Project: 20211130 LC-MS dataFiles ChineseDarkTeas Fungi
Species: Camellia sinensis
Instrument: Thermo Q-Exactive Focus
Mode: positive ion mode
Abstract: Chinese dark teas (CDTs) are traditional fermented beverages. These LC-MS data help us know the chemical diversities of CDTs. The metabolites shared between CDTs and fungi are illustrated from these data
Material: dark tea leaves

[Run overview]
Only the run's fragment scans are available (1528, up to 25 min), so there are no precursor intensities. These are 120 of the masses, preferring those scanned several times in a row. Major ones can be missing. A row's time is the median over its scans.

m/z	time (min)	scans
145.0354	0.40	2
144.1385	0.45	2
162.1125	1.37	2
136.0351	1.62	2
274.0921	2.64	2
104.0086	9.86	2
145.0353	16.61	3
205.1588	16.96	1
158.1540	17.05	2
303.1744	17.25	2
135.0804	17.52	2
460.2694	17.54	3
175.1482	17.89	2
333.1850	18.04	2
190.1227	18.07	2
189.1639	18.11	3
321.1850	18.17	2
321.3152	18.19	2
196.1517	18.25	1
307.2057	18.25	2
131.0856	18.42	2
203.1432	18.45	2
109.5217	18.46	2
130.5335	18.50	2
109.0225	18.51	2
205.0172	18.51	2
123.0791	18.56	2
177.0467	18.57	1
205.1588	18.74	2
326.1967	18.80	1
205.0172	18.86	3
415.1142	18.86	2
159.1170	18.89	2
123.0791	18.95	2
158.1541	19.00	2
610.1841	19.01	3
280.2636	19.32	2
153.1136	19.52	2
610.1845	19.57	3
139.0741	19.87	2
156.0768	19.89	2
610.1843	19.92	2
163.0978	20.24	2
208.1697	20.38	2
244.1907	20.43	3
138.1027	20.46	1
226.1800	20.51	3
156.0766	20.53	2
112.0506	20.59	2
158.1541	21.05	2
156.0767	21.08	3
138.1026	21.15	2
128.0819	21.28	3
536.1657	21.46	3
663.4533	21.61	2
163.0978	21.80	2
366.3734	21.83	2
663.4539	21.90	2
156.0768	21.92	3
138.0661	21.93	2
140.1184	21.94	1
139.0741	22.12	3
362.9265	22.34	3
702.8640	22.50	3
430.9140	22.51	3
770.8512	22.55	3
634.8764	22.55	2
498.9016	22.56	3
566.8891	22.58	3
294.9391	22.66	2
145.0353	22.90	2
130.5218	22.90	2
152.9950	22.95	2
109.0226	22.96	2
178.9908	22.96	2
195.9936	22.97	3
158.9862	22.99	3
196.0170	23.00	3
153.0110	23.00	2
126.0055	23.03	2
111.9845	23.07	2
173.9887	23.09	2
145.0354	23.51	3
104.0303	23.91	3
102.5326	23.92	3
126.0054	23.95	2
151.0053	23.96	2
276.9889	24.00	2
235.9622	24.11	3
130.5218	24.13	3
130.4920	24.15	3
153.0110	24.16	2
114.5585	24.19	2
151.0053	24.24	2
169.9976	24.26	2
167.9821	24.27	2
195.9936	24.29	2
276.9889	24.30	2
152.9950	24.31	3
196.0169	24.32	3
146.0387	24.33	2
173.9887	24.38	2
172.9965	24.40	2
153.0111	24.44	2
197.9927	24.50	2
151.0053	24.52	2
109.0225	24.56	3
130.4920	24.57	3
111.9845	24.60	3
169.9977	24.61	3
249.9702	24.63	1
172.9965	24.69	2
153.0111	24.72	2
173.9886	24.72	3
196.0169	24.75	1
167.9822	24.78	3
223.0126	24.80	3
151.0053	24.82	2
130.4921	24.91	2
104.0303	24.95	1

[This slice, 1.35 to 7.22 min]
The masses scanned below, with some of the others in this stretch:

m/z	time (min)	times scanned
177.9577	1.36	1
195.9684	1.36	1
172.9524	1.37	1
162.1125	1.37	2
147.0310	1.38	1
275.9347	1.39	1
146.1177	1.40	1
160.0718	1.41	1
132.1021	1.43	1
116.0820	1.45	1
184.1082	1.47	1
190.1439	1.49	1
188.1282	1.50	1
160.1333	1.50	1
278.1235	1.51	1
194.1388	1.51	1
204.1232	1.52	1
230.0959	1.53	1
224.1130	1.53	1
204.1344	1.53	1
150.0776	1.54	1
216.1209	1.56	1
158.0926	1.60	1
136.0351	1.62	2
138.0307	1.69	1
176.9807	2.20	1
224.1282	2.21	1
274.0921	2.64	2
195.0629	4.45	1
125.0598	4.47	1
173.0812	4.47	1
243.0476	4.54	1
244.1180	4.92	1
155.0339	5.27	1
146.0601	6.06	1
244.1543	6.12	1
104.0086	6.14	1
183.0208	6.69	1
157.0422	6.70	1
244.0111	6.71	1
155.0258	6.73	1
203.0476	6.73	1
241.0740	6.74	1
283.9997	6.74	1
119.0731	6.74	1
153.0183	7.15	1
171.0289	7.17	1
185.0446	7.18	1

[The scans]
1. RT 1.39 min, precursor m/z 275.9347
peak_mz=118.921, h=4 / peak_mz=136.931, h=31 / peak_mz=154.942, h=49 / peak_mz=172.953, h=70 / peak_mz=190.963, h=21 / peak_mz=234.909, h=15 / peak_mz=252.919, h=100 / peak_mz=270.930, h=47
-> Reads as inorganic or metal-containing ion.

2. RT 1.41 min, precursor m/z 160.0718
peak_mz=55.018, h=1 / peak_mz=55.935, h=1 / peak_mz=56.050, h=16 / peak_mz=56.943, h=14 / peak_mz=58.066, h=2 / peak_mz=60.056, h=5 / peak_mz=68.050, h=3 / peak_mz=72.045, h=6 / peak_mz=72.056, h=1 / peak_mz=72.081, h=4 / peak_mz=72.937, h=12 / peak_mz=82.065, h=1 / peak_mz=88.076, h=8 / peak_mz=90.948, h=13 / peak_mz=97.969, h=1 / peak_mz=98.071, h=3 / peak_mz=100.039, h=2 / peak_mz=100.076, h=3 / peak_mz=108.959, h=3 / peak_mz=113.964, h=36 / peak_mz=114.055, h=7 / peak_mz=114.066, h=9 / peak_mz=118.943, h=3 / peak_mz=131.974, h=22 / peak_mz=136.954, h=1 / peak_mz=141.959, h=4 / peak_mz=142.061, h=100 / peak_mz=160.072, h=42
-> Likely formula C5H9N3O3 ([M+H]+, ion C5H10N3O3+).
Structure candidates for C5H9N3O3 [M+H]+, most likely first:
- 3-imino-1,2,4-oxadiazepane-5-carboxylic acid, N=C1NOCCC(C(=O)O)N1 (0.14)
- NC1=NC(C(=O)O)C(CO)N1 (0.06)
- not listed (0.80)
Peaks:
- 56.050 = C3H6N+ loss of C2H4N2O3
- 72.045 = C3H6NO+ loss of C2H4N2O2
- 72.081 = C4H10N+ loss of CN2O3
- 88.076 = C4H10NO+ loss of CN2O2
- 114.066 = C4H8N3O+ loss of CH2O2
- 142.061 = C5H8N3O2+ loss of H2O
- 160.072 = C5H10N3O3+ precursor

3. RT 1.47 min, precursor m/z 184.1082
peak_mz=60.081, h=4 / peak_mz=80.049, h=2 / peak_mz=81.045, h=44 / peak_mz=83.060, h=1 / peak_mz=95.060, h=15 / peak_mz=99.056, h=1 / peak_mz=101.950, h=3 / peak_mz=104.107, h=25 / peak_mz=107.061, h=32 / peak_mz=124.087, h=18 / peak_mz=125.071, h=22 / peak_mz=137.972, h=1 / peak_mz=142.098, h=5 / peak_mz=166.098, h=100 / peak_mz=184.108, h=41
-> Likely formula C8H13N3O2 ([M+H]+, ion C8H14N3O2+).
Structure candidates for C8H13N3O2 [M+H]+, most likely first:
- N-[(2S)-1-hydroxy-3-(1H-imidazol-5-yl)propan-2-yl]acetamide, CC(=O)NC(CO)Cc1c[nH]cn1 (in silico) (0.21)
- not listed (0.79)
Peaks:
- 60.081 = C3H10N+ loss of C5H4N2O2
- 81.045 = C4H5N2+ loss of C4H9NO2
- 95.060 = C5H7N2+ loss of C3H7NO2
- 107.061 = C6H7N2+ loss of C2H7NO2
- 124.087 = C6H10N3+ loss of C2H4O2
- 125.071 = C6H9N2O+ loss of C2H5NO
- 142.098 = C6H12N3O+ loss of C2H2O
- 166.098 = C8H12N3O+ loss of H2O
- 184.108 = C8H14N3O2+ precursor

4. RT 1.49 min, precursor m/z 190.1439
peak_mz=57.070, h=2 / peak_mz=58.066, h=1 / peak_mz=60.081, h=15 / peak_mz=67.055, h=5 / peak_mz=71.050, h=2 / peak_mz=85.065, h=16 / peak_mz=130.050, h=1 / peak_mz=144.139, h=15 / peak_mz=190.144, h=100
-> Likely formula C9H19NO3 ([M+H]+, ion C9H20NO3+).
Structure candidates for C9H19NO3 [M+H]+, most likely first:
- 2-hydroxy-6-(trimethylazaniumyl)hexanoate, C[N+](C)(C)CCCCC(O)C(=O)[O-] (0.23)
- not listed (0.77)
Peaks:
- 57.070 = C4H9+ loss of C5H11NO3
- 58.066 = C3H8N+ loss of C6H12O3
- 60.081 = C3H10N+ loss of C6H10O3
- 67.055 = C5H7+
- 71.050 = C4H7O+ loss of C5H13NO2
- 85.065 = C5H9O+ loss of C4H11NO2
- 144.139 = C8H18NO+ loss of CH2O2
- 190.144 = C9H20NO3+ precursor

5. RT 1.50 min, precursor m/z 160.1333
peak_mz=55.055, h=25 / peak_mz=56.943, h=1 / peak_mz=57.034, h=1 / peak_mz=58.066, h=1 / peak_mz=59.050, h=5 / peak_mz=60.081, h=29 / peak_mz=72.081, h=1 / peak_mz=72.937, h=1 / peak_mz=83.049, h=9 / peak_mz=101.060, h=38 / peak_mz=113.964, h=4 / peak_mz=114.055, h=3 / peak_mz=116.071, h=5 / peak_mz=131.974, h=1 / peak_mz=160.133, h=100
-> Ion formula C8H18NO2+; adduct and structure open.
Peaks:
- 55.055 = C4H7+ loss of C4H11NO2
- 59.050 = C3H7O+ loss of C5H11NO
- 60.081 = C3H10N+ loss of C5H8O2
- 83.049 = C5H7O+
- 101.060 = C5H9O2+ loss of C3H9N
- 116.071 = C5H10NO2+ loss of C3H8
- 160.133 = C8H18NO2+ precursor

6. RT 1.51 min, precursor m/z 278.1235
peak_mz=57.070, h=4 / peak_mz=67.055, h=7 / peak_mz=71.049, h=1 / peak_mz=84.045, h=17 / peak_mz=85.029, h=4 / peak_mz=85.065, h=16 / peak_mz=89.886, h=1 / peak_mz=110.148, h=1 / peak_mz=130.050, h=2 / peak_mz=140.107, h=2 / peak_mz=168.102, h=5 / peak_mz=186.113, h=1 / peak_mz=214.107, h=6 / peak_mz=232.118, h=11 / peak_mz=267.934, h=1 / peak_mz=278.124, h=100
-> Likely formula C11H19NO7 ([M+H]+, ion C11H20NO7+). Class: Carboxylic acids and derivatives.
Peaks:
- 57.070 = C4H9+
- 67.055 = C5H7+
- 71.049 = C4H7O+
- 84.045 = C4H6NO+ loss of C7H14O6
- 85.029 = C4H5O2+ loss of C7H15NO5
- 85.065 = C5H9O+ loss of C6H11NO6
- 130.050 = C5H8NO3+ loss of C6H12O4
- 140.107 = C8H14NO+ loss of C3H6O6
- 168.102 = C9H14NO2+ loss of C2H6O5
- 186.113 = C9H16NO3+ loss of C2H4O4
- 214.107 = C10H16NO4+ loss of CH2O2 + H2O
- 232.118 = C10H18NO5+ loss of CH2O2
- 278.124 = C11H20NO7+ precursor

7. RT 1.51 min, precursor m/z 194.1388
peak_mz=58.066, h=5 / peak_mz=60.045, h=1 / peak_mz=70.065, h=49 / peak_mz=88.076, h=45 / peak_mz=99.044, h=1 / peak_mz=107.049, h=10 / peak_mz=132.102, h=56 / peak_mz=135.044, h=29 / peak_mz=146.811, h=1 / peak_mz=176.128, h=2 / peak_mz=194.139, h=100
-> Ion formula C8H20NO4+; adduct and structure open.
Peaks:
- 58.066 = C3H8N+ loss of C5H12O4
- 70.065 = C4H8N+
- 88.076 = C4H10NO+ loss of C4H10O3
- 132.102 = C6H14NO2+ loss of C2H6O2
- 194.139 = C8H20NO4+ precursor

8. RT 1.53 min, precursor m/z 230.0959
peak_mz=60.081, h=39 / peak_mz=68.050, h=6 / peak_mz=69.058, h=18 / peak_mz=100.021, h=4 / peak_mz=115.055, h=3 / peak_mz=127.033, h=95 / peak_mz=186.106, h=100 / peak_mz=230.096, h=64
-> Ergothioneine, C9H15N3O2S, [M+H]+, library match (level 2). SMILES [N+](C)(C)(C)C(Cc1c[nH]c(=S)[nH]1)C(=O)[O-]. Compound class: Organic acids and derivatives > Carboxylic acids and derivatives.
Peaks:
- 60.081 = C3H10N+ protonated trimethylamine
- 68.050 = C4H6N+ loss of C5H10N2O2S
- 100.021 = C4H6NS+ loss of C5H10N2O2
- 127.033 = C5H7N2S+ loss of C4H9NO2
- 186.106 = C8H16N3S+ loss of CO2
- 230.096 = C9H16N3O2S+ precursor

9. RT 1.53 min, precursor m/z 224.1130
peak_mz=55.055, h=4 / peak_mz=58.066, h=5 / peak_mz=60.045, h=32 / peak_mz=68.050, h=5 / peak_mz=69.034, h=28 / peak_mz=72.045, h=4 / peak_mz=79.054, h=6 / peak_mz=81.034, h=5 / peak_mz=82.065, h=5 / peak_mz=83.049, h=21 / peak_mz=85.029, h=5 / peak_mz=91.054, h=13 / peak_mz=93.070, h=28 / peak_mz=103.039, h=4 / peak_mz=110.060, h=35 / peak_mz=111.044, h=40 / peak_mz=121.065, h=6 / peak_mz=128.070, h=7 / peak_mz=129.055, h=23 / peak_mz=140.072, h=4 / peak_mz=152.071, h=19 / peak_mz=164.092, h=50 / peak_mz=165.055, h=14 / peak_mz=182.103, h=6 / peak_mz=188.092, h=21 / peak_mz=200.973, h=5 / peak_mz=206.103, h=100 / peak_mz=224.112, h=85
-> Likely formula C8H17NO6 ([M+H]+, ion C8H18NO6+). Class: Organooxygen compounds.
Structure candidates for C8H17NO6 [M+H]+, most likely first:
- N-(1,3,4,5,6-pentahydroxyhexan-2-yl)acetamide, CC(=O)NC(CO)C(O)C(O)C(O)CO (0.45)
- N-[(2S,3R,4R,5R)-2,3,4,5,6-pentahydroxyhexyl]acetamide, CC(=O)NCC(O)C(O)C(O)C(O)CO (0.10)
- CC(=O)NC(CO)C(O)C(CO)OCO (0.04)
- not listed (0.41)
Peaks:
- 55.055 = C4H7+ loss of C4H11NO6
- 58.066 = C3H8N+ loss of C5H10O6
- 60.045 = C2H6NO+ loss of C6H12O5
- 68.050 = C4H6N+
- 69.034 = C4H5O+
- 72.045 = C3H6NO+ loss of C5H12O5
- 79.054 = C6H7+
- 81.034 = C5H5O+
- 82.065 = C5H8N+
- 83.049 = C5H7O+
- 85.029 = C4H5O2+
- 91.054 = C7H7+
- 93.070 = C7H9+
- 103.039 = C4H7O3+ loss of C4H11NO3
- 110.060 = C6H8NO+
- 111.044 = C6H7O2+
- 128.070 = C6H10NO2+
- 129.055 = C6H9O3+
- 140.072 = C7H10NO2+
- 152.071 = C8H10NO2+
- 164.092 = C6H14NO4+ loss of C2H4O2
- 182.103 = C6H16NO5+ loss of C2H2O
- 188.092 = C8H14NO4+ loss of 2 H2O
- 206.103 = C8H16NO5+ loss of H2O
- 224.112 = C8H18NO6+ precursor

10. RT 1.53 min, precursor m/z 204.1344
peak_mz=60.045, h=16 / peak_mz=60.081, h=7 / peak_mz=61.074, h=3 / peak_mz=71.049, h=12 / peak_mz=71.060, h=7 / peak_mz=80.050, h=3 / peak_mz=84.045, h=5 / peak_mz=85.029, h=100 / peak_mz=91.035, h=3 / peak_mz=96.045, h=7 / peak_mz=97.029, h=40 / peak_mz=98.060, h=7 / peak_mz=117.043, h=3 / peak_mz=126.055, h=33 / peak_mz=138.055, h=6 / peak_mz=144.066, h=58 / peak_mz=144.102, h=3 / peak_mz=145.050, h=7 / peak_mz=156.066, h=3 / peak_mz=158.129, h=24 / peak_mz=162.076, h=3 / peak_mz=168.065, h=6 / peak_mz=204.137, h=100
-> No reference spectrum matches. Candidate ion formulas, none certain: C8H18N3O3+ 0.90. If right, neutral C8H17N3O3, [M+H]+. If C8H18N3O3+: assigned ions: 158.129 C7H16N3O+, 144.066 C6H10NO3+, 126.055 C6H8NO2+, 98.060 C5H8NO+, 97.029 C5H5O2+, 96.045 C5H6NO+, 85.029 C4H5O2+, 84.045 C4H6NO+, 71.060 C3H7N2+, 71.049 C4H7O+, 60.081 C3H10N+, 60.045 C2H6NO+. Precursor loses CH2O2 to 158.129.

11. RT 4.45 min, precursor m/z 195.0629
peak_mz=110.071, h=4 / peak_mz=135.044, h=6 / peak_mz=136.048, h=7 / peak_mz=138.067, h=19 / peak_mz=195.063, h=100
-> Best ion formula, uncertain: C8H12NaO4+. Another ion of the same compound would help confirm this.

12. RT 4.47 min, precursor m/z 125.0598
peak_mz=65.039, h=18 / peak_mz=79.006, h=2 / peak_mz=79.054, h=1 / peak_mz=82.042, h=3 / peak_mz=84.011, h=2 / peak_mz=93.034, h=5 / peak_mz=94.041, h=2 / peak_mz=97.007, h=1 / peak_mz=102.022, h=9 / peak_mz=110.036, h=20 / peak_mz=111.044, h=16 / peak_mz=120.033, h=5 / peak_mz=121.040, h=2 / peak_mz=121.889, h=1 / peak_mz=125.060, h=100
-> Likely formula C7H8O2 ([M+H]+, ion C7H9O2+).
Structure candidates for C7H8O2 [M+H]+, most likely first:
- 4-Methoxyphenol, COc1ccc(O)cc1 (0.19)
- 3-methoxyphenol, COc1cccc(O)c1 (0.19)
- 4-methoxycyclohexa-1,2,4-trien-1-ol, COC1=CCC(O)=C=C1 (0.03)
- not listed (0.59)
Peaks:
- 65.039 = C5H5+ loss of C2H4O2
- 79.054 = C6H7+ loss of CH2O2
- 93.034 = C6H5O+ loss of CH4O
- 110.036 = C6H6O2+•
- 111.044 = C6H7O2+ loss of CH2
- 125.060 = C7H9O2+ precursor

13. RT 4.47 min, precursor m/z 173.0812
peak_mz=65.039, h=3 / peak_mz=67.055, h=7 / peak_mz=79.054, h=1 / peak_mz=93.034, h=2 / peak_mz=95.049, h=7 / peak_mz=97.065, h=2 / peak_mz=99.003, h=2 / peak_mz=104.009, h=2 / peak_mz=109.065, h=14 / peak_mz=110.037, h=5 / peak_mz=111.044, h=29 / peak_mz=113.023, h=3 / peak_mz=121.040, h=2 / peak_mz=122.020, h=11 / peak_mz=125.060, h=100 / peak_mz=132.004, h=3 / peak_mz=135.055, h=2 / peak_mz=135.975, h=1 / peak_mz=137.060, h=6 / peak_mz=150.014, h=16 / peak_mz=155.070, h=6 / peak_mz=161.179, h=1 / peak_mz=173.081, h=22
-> Best ion formula, uncertain: C8H13O4+.
Peaks:
- 67.055 = C5H7+ loss of C3H6O4
- 95.049 = C6H7O+ loss of C2H6O3
- 109.065 = C7H9O+ loss of CH2O2 + H2O
- 111.044 = C6H7O2+ loss of C2H6O2
- 125.060 = C7H9O2+ loss of CH4O2
- 137.060 = C8H9O2+ loss of 2 H2O
- 155.070 = C8H11O3+ loss of H2O
- 173.081 = C8H13O4+ precursor

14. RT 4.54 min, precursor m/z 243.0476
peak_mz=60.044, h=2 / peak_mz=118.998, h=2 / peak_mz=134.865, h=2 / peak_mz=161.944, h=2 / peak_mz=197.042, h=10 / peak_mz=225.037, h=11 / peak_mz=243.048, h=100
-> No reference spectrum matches. No formula scored well. Precursor loses H2O to 225.037, CH2O2 to 197.042.

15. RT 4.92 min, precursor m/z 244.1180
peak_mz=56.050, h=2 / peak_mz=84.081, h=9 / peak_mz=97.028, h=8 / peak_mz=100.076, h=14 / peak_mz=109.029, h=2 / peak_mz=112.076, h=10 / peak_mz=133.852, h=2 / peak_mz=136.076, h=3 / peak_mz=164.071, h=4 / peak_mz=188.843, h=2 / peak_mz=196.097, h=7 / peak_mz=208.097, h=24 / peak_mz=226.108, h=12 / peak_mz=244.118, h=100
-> Ion formula C11H18NO5+; adduct and structure open. Class: Organooxygen compounds.
Structure candidates for C11H19NO6 [M+H-H2O]+, most likely first:
- O=C1CCCCN1CC1(O)OC(CO)C(O)C1O (in silico) (0.09)
- O=C1CCCCN1CC1(O)OCC(O)C(O)C1O (in silico) (0.04)
- not listed (0.87)
Peaks:
- 56.050 = C3H6N+ loss of C8H12O5
- 84.081 = C5H10N+ loss of C6H8O5
- 97.028 = C5H5O2+ loss of C6H13NO3
- 100.076 = C5H10NO+ loss of C6H8O4
- 109.029 = C6H5O2+ loss of C5H13NO3
- 112.076 = C6H10NO+ loss of C5H8O4
- 136.076 = C8H10NO+ loss of C3H8O4
- 164.071 = C9H10NO2+
- 196.097 = C10H14NO3+ loss of CH4O2
- 208.097 = C11H14NO3+ loss of 2 H2O
- 226.108 = C11H16NO4+ loss of H2O
- 244.118 = C11H18NO5+ precursor

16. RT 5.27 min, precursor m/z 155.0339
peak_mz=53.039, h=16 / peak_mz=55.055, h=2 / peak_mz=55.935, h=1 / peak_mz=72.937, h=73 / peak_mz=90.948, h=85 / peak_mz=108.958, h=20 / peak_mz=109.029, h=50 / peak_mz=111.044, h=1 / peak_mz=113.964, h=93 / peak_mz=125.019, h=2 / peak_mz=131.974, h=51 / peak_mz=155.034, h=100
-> Likely formula C7H6O4 ([M+H]+, ion C7H7O4+). Much of the strong signal is not assigned to this ion.

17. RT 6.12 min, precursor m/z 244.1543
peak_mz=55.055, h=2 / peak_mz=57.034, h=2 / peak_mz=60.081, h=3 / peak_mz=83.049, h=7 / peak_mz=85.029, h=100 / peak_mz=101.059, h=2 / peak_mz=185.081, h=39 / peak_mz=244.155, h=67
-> [M]+ of CAR 5:1, C12H22NO4; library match, given at the level the spectrum supports. Belongs to acylcarnitine.
Peaks:
- 55.055 = C4H7+ loss of C8H15NO4
- 57.034 = C3H5O+ loss of C9H17NO3
- 60.081 = C3H10N+ loss of C9H12O4
- 83.049 = C5H7O+ loss of C7H15NO3
- 85.029 = C4H5O2+ loss of C8H17NO2
- 101.059 = C5H9O2+ loss of C7H13NO2
- 185.081 = C9H13O4+ loss of C3H9N
- 244.155 = C12H22NO4+ precursor

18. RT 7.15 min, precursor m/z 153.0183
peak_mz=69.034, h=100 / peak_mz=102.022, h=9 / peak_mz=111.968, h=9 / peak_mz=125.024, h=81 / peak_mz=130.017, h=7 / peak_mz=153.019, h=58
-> Likely formula C7H4O4 ([M+H]+, ion C7H5O4+).
Structure candidates for C7H4O4 [M+H]+, most likely first:
- 2,3-dihydroxy-7-oxabicyclo[4.2.0]octa-1(6),2,4-trien-8-one, O=C1Oc2ccc(O)c(O)c21 (0.04)
- furan-2,3,4-tricarbaldehyde, O=Cc1coc(C=O)c1C=O (0.04)
- O=C1C=C2OCOC2=CC1=O (0.04)
- 1,3-benzodioxole-4,7-dione, O=C1C=CC(=O)C2=C1OCO2 (0.04)
- not listed (0.84)
Peaks:
- 69.034 = C4H5O+ loss of C3O3
- 125.024 = C6H5O3+ loss of CO
- 153.019 = C7H5O4+ precursor

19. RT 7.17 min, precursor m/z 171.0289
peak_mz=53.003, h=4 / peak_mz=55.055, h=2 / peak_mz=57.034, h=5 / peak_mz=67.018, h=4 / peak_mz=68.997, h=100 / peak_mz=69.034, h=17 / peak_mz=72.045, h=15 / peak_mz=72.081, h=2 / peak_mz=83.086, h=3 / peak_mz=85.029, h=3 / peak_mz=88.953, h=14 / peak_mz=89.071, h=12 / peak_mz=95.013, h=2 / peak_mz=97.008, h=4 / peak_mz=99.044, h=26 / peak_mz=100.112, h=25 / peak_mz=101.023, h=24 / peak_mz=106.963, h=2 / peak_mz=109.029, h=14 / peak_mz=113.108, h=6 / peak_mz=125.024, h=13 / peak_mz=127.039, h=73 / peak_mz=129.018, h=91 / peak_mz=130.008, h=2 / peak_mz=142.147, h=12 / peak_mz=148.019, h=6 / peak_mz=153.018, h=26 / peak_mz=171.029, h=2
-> Ion formula C7H7O5+; adduct and structure open.
Peaks:
- 53.003 = C3HO+ loss of C4H6O4
- 57.034 = C3H5O+ loss of C4H2O4
- 67.018 = C4H3O+ loss of C3H4O4
- 68.997 = C3HO2+ loss of C4H6O3
- 69.034 = C4H5O+ loss of C3H2O4
- 99.044 = C5H7O2+ loss of C2O3
- 101.023 = C4H5O3+ loss of C3H2O2
- 109.029 = C6H5O2+ loss of CH2O3
- 125.024 = C6H5O3+ loss of CH2O2
- 127.039 = C6H7O3+ loss of CO2
- 129.018 = C5H5O4+ loss of C2H2O
- 153.018 = C7H5O4+ loss of H2O
- 171.029 = C7H7O5+ precursor

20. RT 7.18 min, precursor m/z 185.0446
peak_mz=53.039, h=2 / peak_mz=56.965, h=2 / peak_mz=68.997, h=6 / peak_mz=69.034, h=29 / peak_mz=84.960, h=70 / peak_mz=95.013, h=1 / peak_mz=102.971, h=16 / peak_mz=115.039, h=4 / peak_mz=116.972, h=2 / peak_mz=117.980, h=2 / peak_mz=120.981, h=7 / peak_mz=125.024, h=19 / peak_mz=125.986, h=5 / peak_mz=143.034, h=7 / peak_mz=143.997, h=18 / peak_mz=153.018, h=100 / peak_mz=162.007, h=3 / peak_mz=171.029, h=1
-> Likely formula C8H8O5 ([M+H]+, ion C8H9O5+).
Peaks:
- 68.997 = C3HO2+ loss of C5H8O3
- 69.034 = C4H5O+ loss of C4H4O4
- 115.039 = C5H7O3+ loss of C3H2O2
- 125.024 = C6H5O3+ loss of C2H4O2
- 143.034 = C6H7O4+ loss of C2H2O
- 153.018 = C7H5O4+ loss of CH4O

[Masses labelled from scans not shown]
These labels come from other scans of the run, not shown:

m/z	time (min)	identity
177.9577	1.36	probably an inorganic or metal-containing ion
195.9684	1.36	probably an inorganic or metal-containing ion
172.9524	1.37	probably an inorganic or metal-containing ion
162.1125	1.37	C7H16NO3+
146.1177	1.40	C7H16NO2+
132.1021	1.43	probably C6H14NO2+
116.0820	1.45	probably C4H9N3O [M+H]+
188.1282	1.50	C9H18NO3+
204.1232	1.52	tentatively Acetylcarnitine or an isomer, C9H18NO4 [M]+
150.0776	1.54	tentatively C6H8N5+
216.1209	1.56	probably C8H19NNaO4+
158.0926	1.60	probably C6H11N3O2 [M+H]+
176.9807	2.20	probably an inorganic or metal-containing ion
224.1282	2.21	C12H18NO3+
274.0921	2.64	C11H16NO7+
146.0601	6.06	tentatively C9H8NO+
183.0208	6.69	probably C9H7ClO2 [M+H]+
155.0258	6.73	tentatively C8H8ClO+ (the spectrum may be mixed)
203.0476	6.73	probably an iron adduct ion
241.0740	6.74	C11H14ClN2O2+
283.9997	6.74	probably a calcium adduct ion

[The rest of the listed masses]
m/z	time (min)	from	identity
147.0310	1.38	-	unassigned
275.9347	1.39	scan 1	probably an inorganic or metal-containing ion
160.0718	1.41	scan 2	probably C5H9N3O3 [M+H]+
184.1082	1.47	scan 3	probably C8H13N3O2 [M+H]+
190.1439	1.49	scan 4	probably C9H19NO3 [M+H]+
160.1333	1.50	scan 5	C8H18NO2+
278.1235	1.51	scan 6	probably C11H19NO7 [M+H]+
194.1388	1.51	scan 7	C8H20NO4+
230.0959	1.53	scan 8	putatively Ergothioneine, C9H15N3O2S [M+H]+
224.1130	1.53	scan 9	probably C8H17NO6 [M+H]+
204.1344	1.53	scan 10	unassigned
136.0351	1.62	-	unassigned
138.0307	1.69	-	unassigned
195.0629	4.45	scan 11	tentatively C8H12NaO4+
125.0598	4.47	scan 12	probably C7H8O2 [M+H]+
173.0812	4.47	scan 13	tentatively C8H13O4+
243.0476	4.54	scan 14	unassigned
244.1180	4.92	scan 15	C11H18NO5+
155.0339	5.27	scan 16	probably C7H6O4 [M+H]+ (the spectrum may be mixed)
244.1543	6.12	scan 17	putatively CAR 5:1, C12H22NO4 [M]+
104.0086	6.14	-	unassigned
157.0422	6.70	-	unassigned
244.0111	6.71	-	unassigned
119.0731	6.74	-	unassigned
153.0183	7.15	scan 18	probably C7H4O4 [M+H]+
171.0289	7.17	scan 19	C7H7O5+
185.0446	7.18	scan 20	probably C8H8O5 [M+H]+